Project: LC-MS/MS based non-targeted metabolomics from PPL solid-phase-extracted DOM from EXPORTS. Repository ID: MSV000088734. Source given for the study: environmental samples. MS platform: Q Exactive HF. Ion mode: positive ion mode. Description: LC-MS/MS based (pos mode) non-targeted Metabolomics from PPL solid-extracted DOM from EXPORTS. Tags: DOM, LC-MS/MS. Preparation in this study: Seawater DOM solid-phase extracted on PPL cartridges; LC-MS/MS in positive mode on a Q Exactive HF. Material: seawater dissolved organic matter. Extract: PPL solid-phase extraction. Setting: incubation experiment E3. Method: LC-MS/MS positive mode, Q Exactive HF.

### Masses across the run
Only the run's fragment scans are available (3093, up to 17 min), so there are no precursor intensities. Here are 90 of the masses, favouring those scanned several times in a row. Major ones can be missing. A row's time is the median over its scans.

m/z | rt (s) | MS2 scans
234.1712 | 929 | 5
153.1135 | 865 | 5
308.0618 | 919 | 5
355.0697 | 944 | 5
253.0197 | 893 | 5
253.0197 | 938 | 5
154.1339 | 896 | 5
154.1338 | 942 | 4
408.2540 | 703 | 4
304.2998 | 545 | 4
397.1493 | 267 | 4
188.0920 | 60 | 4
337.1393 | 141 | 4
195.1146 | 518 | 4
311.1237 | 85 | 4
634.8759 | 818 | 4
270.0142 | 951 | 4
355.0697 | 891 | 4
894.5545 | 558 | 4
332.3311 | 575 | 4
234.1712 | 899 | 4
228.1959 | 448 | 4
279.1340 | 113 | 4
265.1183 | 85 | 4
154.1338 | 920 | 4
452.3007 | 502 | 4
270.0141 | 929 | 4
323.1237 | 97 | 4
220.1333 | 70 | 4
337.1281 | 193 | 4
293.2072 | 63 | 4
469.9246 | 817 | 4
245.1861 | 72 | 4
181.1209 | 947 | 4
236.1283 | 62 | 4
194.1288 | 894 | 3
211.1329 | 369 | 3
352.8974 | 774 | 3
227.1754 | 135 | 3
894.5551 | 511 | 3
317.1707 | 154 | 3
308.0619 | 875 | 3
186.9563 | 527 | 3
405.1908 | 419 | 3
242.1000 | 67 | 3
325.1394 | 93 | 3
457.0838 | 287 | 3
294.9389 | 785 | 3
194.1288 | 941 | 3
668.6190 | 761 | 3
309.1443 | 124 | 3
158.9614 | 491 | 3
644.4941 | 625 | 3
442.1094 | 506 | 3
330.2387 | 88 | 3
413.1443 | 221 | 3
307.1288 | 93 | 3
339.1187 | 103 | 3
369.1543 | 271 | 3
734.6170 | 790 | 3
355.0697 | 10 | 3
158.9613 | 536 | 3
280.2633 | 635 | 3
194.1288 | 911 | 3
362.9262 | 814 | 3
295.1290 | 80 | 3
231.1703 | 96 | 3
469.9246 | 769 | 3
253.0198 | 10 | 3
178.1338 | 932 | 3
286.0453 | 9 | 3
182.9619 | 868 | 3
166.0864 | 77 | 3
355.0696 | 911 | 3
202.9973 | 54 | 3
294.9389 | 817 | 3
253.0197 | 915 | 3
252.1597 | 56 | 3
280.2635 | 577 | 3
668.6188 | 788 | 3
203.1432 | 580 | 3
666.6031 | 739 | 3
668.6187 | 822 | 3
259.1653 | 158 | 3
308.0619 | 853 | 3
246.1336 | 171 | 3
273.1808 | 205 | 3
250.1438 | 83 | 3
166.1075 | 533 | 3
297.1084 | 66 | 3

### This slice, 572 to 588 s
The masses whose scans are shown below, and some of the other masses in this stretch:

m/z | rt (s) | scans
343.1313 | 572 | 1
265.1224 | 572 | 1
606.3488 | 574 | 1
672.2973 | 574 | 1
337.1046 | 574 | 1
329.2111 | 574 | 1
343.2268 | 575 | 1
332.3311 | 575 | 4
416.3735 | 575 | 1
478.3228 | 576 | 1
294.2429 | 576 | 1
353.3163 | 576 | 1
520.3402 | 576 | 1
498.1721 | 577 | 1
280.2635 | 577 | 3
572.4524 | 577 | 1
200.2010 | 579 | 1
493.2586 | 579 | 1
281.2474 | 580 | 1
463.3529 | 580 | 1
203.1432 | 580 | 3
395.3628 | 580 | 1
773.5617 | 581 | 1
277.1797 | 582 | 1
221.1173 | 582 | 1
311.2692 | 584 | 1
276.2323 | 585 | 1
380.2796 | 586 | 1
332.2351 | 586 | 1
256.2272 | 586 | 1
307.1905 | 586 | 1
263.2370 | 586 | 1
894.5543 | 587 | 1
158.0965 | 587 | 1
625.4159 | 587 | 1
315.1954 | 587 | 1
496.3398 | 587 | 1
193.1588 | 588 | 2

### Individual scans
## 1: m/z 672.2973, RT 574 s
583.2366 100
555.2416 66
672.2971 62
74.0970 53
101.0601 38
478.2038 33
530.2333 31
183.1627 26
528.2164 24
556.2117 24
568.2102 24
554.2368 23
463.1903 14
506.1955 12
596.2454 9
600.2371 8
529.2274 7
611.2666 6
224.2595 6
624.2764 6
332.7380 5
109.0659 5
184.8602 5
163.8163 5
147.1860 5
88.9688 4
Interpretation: Fragments with one fitting formula: 101.0601 C5H9O2+, 74.0970 C4H12N+. No formula scored well. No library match.

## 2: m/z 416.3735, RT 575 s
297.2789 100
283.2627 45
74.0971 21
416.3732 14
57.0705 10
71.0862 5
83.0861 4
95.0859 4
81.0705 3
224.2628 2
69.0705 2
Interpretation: The ion is C24H50NO4+.
Assigned peaks:
416.3732 precursor
297.2789 C19H37O2+
83.0861 C6H11+
74.0971 C4H12N+
71.0862 C5H11+
57.0705 C4H9+

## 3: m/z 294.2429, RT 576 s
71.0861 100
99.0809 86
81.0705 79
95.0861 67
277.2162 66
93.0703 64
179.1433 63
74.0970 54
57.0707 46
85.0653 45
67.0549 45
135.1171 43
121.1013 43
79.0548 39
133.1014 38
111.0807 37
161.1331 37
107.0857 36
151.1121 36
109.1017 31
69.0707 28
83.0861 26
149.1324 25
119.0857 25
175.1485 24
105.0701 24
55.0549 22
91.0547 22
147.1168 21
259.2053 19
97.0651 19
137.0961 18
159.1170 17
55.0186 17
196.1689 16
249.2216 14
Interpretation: The ion is C18H32NO2+.
Assigned peaks:
277.2162 C18H29O2+ (loss of NH3)
249.2216 C17H29O+ (loss of CH3NO)
179.1433 C12H19O+
175.1485 C13H19+
161.1331 C12H17+
159.1170 C12H15+
151.1121 C10H15O+
149.1324 C11H17+
147.1168 C11H15+
137.0961 C9H13O+
135.1171 C10H15+
133.1014 C10H13+
121.1013 C9H13+
119.0857 C9H11+
111.0807 C7H11O+
109.1017 C8H13+
107.0857 C8H11+
105.0701 C8H9+
99.0809 C6H11O+
97.0651 C6H9O+
95.0861 C7H11+
93.0703 C7H9+
91.0547 C7H7+
85.0653 C5H9O+
83.0861 C6H11+
81.0705 C6H9+
79.0548 C6H7+
71.0861 C5H11+
69.0707 C5H9+
67.0549 C5H7+
57.0707 C4H9+
55.0549 C4H7+
55.0186 C3H3O+

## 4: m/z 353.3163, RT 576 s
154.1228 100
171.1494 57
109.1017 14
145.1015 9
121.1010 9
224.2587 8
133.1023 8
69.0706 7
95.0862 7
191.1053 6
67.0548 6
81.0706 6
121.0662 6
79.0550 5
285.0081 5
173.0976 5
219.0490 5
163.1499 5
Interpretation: Likely formula C21H40N2O2 ([M+H]+, ion C21H41N2O2+).
Assigned peaks:
173.0976 C12H13O+
171.1494 C9H19N2O+
154.1228 C9H16NO+
145.1015 C11H13+
133.1023 C10H13+
121.1010 C9H13+
109.1017 C8H13+
95.0862 C7H11+
81.0706 C6H9+
79.0550 C6H7+
69.0706 C5H9+
67.0548 C5H7+

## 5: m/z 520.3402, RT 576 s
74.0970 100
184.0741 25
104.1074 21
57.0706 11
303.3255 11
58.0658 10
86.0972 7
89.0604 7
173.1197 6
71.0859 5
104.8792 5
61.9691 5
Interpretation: The ion is C26H51NO7P+. Likely class: Glycerophospholipids.
Assigned peaks:
184.0741 C5H15NO4P+
104.1074 C5H14NO+
86.0972 C5H12N+
74.0970 C4H12N+
71.0859 C5H11+
58.0658 C3H8N+
57.0706 C4H9+

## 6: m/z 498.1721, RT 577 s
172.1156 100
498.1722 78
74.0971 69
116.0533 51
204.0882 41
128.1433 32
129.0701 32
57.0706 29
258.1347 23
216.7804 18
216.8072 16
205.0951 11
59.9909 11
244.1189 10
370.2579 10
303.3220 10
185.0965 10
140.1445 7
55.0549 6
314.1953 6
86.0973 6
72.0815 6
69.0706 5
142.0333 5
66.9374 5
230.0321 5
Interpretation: Fragments with one fitting formula: 129.0701 C10H9+, 128.1433 C8H18N+, 74.0971 C4H12N+. Formula candidates: C22H32N3O6S2+, score 0.13. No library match.

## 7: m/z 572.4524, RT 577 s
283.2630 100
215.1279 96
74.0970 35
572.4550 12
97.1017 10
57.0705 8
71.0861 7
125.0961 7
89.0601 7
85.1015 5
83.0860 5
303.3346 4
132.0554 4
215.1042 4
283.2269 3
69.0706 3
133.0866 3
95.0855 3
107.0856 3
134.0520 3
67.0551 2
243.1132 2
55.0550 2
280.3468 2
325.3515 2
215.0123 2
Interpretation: Ion formula probably C32H62NO7+.
Assigned peaks:
572.4550 precursor
283.2630 C18H35O2+
215.1279 C11H19O4+
125.0961 C8H13O+
97.1017 C7H13+
85.1015 C6H13+
83.0860 C6H11+
74.0970 C4H12N+
71.0861 C5H11+
57.0705 C4H9+
Chance of each structure for C32H62NO7 [M]+:
CCCCCCCCCCCCCCCC(=O)OCC[N+](C)(CCO)CCOC(=O)CCCCCCCC(=O)O (in silico) 0.14
not listed 0.86

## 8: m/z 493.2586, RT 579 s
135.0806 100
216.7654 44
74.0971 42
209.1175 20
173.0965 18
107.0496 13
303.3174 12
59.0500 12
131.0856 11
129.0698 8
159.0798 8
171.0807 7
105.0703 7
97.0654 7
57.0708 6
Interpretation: Fragments with one fitting formula: 135.0806 C9H11O+, 131.0856 C10H11+, 129.0698 C10H9+, 107.0496 C7H7O+, 105.0703 C8H9+, 97.0654 C6H9O+, 74.0971 C4H12N+. No formula scored well. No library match.

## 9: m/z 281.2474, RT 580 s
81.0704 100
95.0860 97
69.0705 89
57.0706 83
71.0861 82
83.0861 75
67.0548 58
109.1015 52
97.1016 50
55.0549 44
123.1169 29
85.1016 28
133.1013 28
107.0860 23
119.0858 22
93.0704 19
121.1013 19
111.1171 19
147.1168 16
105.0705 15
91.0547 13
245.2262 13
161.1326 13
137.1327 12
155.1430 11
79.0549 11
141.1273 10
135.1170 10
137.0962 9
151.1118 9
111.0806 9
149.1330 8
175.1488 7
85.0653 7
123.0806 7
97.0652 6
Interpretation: The ion is C18H33O2+. Likely class: Fatty Acyls.
Assigned peaks:
245.2262 C18H29+ (loss of 2 H2O)
155.1430 C10H19O+
151.1118 C10H15O+
149.1330 C11H17+
147.1168 C11H15+
141.1273 C9H17O+
137.1327 C10H17+
137.0962 C9H13O+
135.1170 C10H15+
133.1013 C10H13+
123.1169 C9H15+
123.0806 C8H11O+
121.1013 C9H13+
119.0858 C9H11+
111.1171 C8H15+
111.0806 C7H11O+
109.1015 C8H13+
107.0860 C8H11+
105.0705 C8H9+
97.1016 C7H13+
97.0652 C6H9O+
95.0860 C7H11+
93.0704 C7H9+
91.0547 C7H7+
85.1016 C6H13+
85.0653 C5H9O+
83.0861 C6H11+
81.0704 C6H9+
79.0549 C6H7+
71.0861 C5H11+
69.0705 C5H9+
67.0548 C5H7+
57.0706 C4H9+
55.0549 C4H7+

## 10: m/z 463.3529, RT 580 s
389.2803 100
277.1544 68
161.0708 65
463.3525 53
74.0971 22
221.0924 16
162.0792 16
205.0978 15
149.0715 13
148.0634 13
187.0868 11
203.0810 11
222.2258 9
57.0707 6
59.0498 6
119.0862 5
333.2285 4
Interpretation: Ion formula probably C27H47N2O4+.
Assigned peaks:
463.3525 precursor
389.2803 C23H37N2O3+ (loss of C4H10O)
221.0924 C11H13N2O3+
205.0978 C11H13N2O2+
187.0868 C11H11N2O+
162.0792 C9H10N2O+•
161.0708 C9H9N2O+
149.0715 C8H9N2O+
148.0634 C8H8N2O+•
119.0862 C9H11+
74.0971 C4H12N+
59.0498 C3H7O+
57.0707 C4H9+

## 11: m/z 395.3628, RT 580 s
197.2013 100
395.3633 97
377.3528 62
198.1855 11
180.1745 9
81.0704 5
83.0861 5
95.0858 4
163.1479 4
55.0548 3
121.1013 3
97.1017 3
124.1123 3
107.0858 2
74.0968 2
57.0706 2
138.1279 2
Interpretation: Ion formula probably C24H47N2O2+.
Assigned peaks:
395.3633 precursor
377.3528 C24H45N2O+ (loss of H2O)
198.1855 C12H24NO+
197.2013 C12H25N2+
180.1745 C12H22N+
83.0861 C6H11+
81.0704 C6H9+

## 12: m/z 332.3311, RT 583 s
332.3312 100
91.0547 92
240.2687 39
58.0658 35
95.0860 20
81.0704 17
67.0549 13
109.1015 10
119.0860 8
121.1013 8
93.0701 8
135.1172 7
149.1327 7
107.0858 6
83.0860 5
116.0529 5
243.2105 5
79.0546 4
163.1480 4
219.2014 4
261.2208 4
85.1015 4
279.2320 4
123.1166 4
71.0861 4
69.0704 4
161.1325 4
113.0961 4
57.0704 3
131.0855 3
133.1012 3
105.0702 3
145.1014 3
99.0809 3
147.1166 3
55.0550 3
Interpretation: Likely Benzyl-dimethyl-tetradecylammonium, CCCCCCCCCCCCCC[N+](C)(C)Cc1ccccc1 or a close isomer (C23H42N, [M]+). Likely class: Benzene and substituted derivatives. A better scan would help confirm this.
Assigned peaks:
332.3312 precursor
240.2687 C16H34N+ (loss of C7H8)
163.1480 C12H19+
149.1327 C11H17+
135.1172 C10H15+
123.1166 C9H15+
121.1013 C9H13+
119.0860 C9H11+
109.1015 C8H13+
107.0858 C8H11+
95.0860 C7H11+
93.0701 C7H9+
91.0547 C7H7+
85.1015 C6H13+
83.0860 C6H11+
81.0704 C6H9+
79.0546 C6H7+
71.0861 C5H11+
69.0704 C5H9+
67.0549 C5H7+
58.0658 C3H8N+

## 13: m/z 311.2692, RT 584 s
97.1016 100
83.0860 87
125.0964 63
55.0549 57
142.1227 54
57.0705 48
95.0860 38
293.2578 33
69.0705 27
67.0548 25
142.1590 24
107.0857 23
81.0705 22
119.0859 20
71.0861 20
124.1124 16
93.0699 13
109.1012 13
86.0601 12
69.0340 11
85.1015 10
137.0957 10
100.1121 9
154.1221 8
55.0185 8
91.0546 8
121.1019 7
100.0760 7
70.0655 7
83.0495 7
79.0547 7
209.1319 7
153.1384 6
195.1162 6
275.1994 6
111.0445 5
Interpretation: Ion formula probably C18H35N2O2+.
Assigned peaks:
154.1221 C9H16NO+
153.1384 C9H17N2+
142.1590 C9H20N+
142.1227 C8H16NO+
137.0957 C9H13O+
125.0964 C8H13O+
124.1124 C8H14N+
121.1019 C9H13+
119.0859 C9H11+
111.0445 C6H7O2+
109.1012 C8H13+
107.0857 C8H11+
100.1121 C6H14N+
100.0760 C5H10NO+
97.1016 C7H13+
95.0860 C7H11+
93.0699 C7H9+
91.0546 C7H7+
86.0601 C4H8NO+
85.1015 C6H13+
83.0860 C6H11+
83.0495 C5H7O+
81.0705 C6H9+
79.0547 C6H7+
71.0861 C5H11+
70.0655 C4H8N+
69.0705 C5H9+
69.0340 C4H5O+
67.0548 C5H7+
57.0705 C4H9+
55.0549 C4H7+
55.0185 C3H3O+

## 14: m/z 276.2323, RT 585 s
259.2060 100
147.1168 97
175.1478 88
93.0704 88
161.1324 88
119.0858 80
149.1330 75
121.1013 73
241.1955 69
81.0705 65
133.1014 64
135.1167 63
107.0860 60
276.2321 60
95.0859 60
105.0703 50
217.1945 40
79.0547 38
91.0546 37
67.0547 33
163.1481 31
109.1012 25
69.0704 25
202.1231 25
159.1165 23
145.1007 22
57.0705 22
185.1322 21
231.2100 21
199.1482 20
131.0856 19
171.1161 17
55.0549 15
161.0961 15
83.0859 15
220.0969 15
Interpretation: Tentatively the lipid FA 18:4 amide (C18H29NO, [M+H]+).
Assigned peaks:
276.2321 precursor
259.2060 C18H27O+ (loss of NH3)
241.1955 C18H25+ (loss of H2O + NH3)
199.1482 C15H19+
175.1478 C13H19+
163.1481 C12H19+
161.1324 C12H17+
161.0961 C11H13O+
159.1165 C12H15+
149.1330 C11H17+
147.1168 C11H15+
145.1007 C11H13+
135.1167 C10H15+
133.1014 C10H13+
131.0856 C10H11+
121.1013 C9H13+
119.0858 C9H11+
109.1012 C8H13+
107.0860 C8H11+
105.0703 C8H9+
95.0859 C7H11+
93.0704 C7H9+
91.0546 C7H7+
83.0859 C6H11+
81.0705 C6H9+
79.0547 C6H7+
69.0704 C5H9+
67.0547 C5H7+
57.0705 C4H9+
55.0549 C4H7+

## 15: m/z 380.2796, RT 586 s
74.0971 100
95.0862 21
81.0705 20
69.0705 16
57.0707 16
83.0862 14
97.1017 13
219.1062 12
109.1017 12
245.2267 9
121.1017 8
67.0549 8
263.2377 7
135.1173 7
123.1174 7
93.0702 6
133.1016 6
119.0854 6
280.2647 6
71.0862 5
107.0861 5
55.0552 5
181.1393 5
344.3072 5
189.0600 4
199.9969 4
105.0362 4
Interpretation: The ion is C22H38NO4+.
Assigned peaks:
280.2647 C18H34NO+
263.2377 C18H31O+
245.2267 C18H29+
135.1173 C10H15+
133.1016 C10H13+
123.1174 C9H15+
121.1017 C9H13+
119.0854 C9H11+
109.1017 C8H13+
107.0861 C8H11+
97.1017 C7H13+
95.0862 C7H11+
93.0702 C7H9+
83.0862 C6H11+
81.0705 C6H9+
74.0971 C4H12N+
71.0862 C5H11+
69.0705 C5H9+
67.0549 C5H7+
57.0707 C4H9+
55.0552 C4H7+
Chance of each structure for C22H37NO4 [M+H]+:
(2,5-dioxopyrrolidin-1-yl) (Z)-octadec-9-enoate, CCCCCCCCC=CCCCCCCCC(=O)ON1C(=O)CCC1=O 0.08
CCCCCCC(O)CC=CCCCCCCCC(=O)N1C(=O)CCC1=O (in silico) 0.05
not listed 0.87

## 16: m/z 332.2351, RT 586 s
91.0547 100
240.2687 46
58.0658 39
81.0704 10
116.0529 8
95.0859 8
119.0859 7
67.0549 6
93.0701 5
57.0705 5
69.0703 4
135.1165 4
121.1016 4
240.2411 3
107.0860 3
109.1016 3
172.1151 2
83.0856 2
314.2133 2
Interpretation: Fragments with one fitting formula: 119.0859 C9H11+, 95.0859 C7H11+, 93.0701 C7H9+, 91.0547 C7H7+, 81.0704 C6H9+, 67.0549 C5H7+. Possible markers: 91.0547 (benzyl or tropylium). No formula scored well. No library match.

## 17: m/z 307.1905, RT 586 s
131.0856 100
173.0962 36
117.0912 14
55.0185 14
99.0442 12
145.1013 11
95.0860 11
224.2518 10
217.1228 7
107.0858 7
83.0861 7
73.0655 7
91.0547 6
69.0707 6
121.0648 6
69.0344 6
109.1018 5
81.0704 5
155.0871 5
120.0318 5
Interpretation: The ion is C18H27O4+.
Assigned peaks:
217.1228 C14H17O2+ (loss of C4H10O2)
173.0962 C12H13O+
145.1013 C11H13+
131.0856 C10H11+
121.0648 C8H9O+
117.0912 C6H13O2+
109.1018 C8H13+
107.0858 C8H11+
99.0442 C5H7O2+
95.0860 C7H11+
91.0547 C7H7+
83.0861 C6H11+
81.0704 C6H9+
73.0655 C4H9O+
69.0707 C5H9+
69.0344 C4H5O+
55.0185 C3H3O+

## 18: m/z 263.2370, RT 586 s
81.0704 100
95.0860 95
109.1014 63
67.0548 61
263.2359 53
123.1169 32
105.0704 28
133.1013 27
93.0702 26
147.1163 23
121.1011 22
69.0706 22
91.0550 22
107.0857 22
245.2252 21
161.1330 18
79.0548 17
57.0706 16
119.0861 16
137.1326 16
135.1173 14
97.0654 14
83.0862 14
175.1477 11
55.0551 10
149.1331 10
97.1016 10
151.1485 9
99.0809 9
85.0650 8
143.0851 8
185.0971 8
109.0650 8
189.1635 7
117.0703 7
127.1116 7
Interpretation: C18H32O2, seen as [M+H-H2O]+: FA 18:2. Compound class: fatty acid.
Assigned peaks:
263.2359 precursor
175.1477 C13H19+ (loss of C5H12O)
161.1330 C12H17+
149.1331 C11H17+
147.1163 C11H15+
137.1326 C10H17+
135.1173 C10H15+
133.1013 C10H13+
123.1169 C9H15+
121.1011 C9H13+
119.0861 C9H11+
109.1014 C8H13+
109.0650 C7H9O+
107.0857 C8H11+
105.0704 C8H9+
99.0809 C6H11O+
97.1016 C7H13+
97.0654 C6H9O+
95.0860 C7H11+
93.0702 C7H9+
91.0550 C7H7+
85.0650 C5H9O+
83.0862 C6H11+
81.0704 C6H9+
79.0548 C6H7+
69.0706 C5H9+
67.0548 C5H7+
57.0706 C4H9+
55.0551 C4H7+

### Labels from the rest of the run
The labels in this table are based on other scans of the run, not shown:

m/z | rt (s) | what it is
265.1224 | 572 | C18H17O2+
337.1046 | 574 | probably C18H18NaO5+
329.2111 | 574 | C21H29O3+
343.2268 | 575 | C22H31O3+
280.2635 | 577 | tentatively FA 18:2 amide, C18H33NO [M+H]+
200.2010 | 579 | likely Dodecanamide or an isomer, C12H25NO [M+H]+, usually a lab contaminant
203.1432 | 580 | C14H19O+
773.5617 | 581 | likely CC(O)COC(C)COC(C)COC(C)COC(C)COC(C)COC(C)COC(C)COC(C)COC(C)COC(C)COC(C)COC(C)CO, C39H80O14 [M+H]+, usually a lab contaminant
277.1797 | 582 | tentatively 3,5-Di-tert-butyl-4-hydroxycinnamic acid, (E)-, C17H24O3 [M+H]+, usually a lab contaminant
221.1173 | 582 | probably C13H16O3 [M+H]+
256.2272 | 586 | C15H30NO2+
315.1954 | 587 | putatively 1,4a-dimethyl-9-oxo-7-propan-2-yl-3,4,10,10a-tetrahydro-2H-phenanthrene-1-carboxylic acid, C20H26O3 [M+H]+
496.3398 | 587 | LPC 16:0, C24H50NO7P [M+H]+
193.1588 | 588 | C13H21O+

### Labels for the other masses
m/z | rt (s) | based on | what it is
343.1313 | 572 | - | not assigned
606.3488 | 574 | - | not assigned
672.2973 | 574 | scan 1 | not assigned
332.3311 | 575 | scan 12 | likely Benzyl-dimethyl-tetradecylammonium or an isomer, C23H42N [M]+, usually a lab contaminant
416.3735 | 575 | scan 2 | C24H50NO4+
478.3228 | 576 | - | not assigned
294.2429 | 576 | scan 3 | C18H32NO2+
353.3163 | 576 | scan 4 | probably C21H40N2O2 [M+H]+
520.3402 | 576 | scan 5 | C26H51NO7P+
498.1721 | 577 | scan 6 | not assigned
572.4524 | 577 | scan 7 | tentatively C32H62NO7+
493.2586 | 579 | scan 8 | not assigned
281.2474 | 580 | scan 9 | C18H33O2+
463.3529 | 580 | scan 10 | tentatively C27H47N2O4+
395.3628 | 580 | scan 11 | tentatively C24H47N2O2+
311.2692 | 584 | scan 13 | tentatively C18H35N2O2+
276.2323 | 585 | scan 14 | tentatively FA 18:4 amide, C18H29NO [M+H]+
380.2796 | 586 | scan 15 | C22H38NO4+
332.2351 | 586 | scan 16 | not assigned
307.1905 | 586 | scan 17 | C18H27O4+
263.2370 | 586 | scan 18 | putatively FA 18:2, C18H32O2 [M+H-H2O]+
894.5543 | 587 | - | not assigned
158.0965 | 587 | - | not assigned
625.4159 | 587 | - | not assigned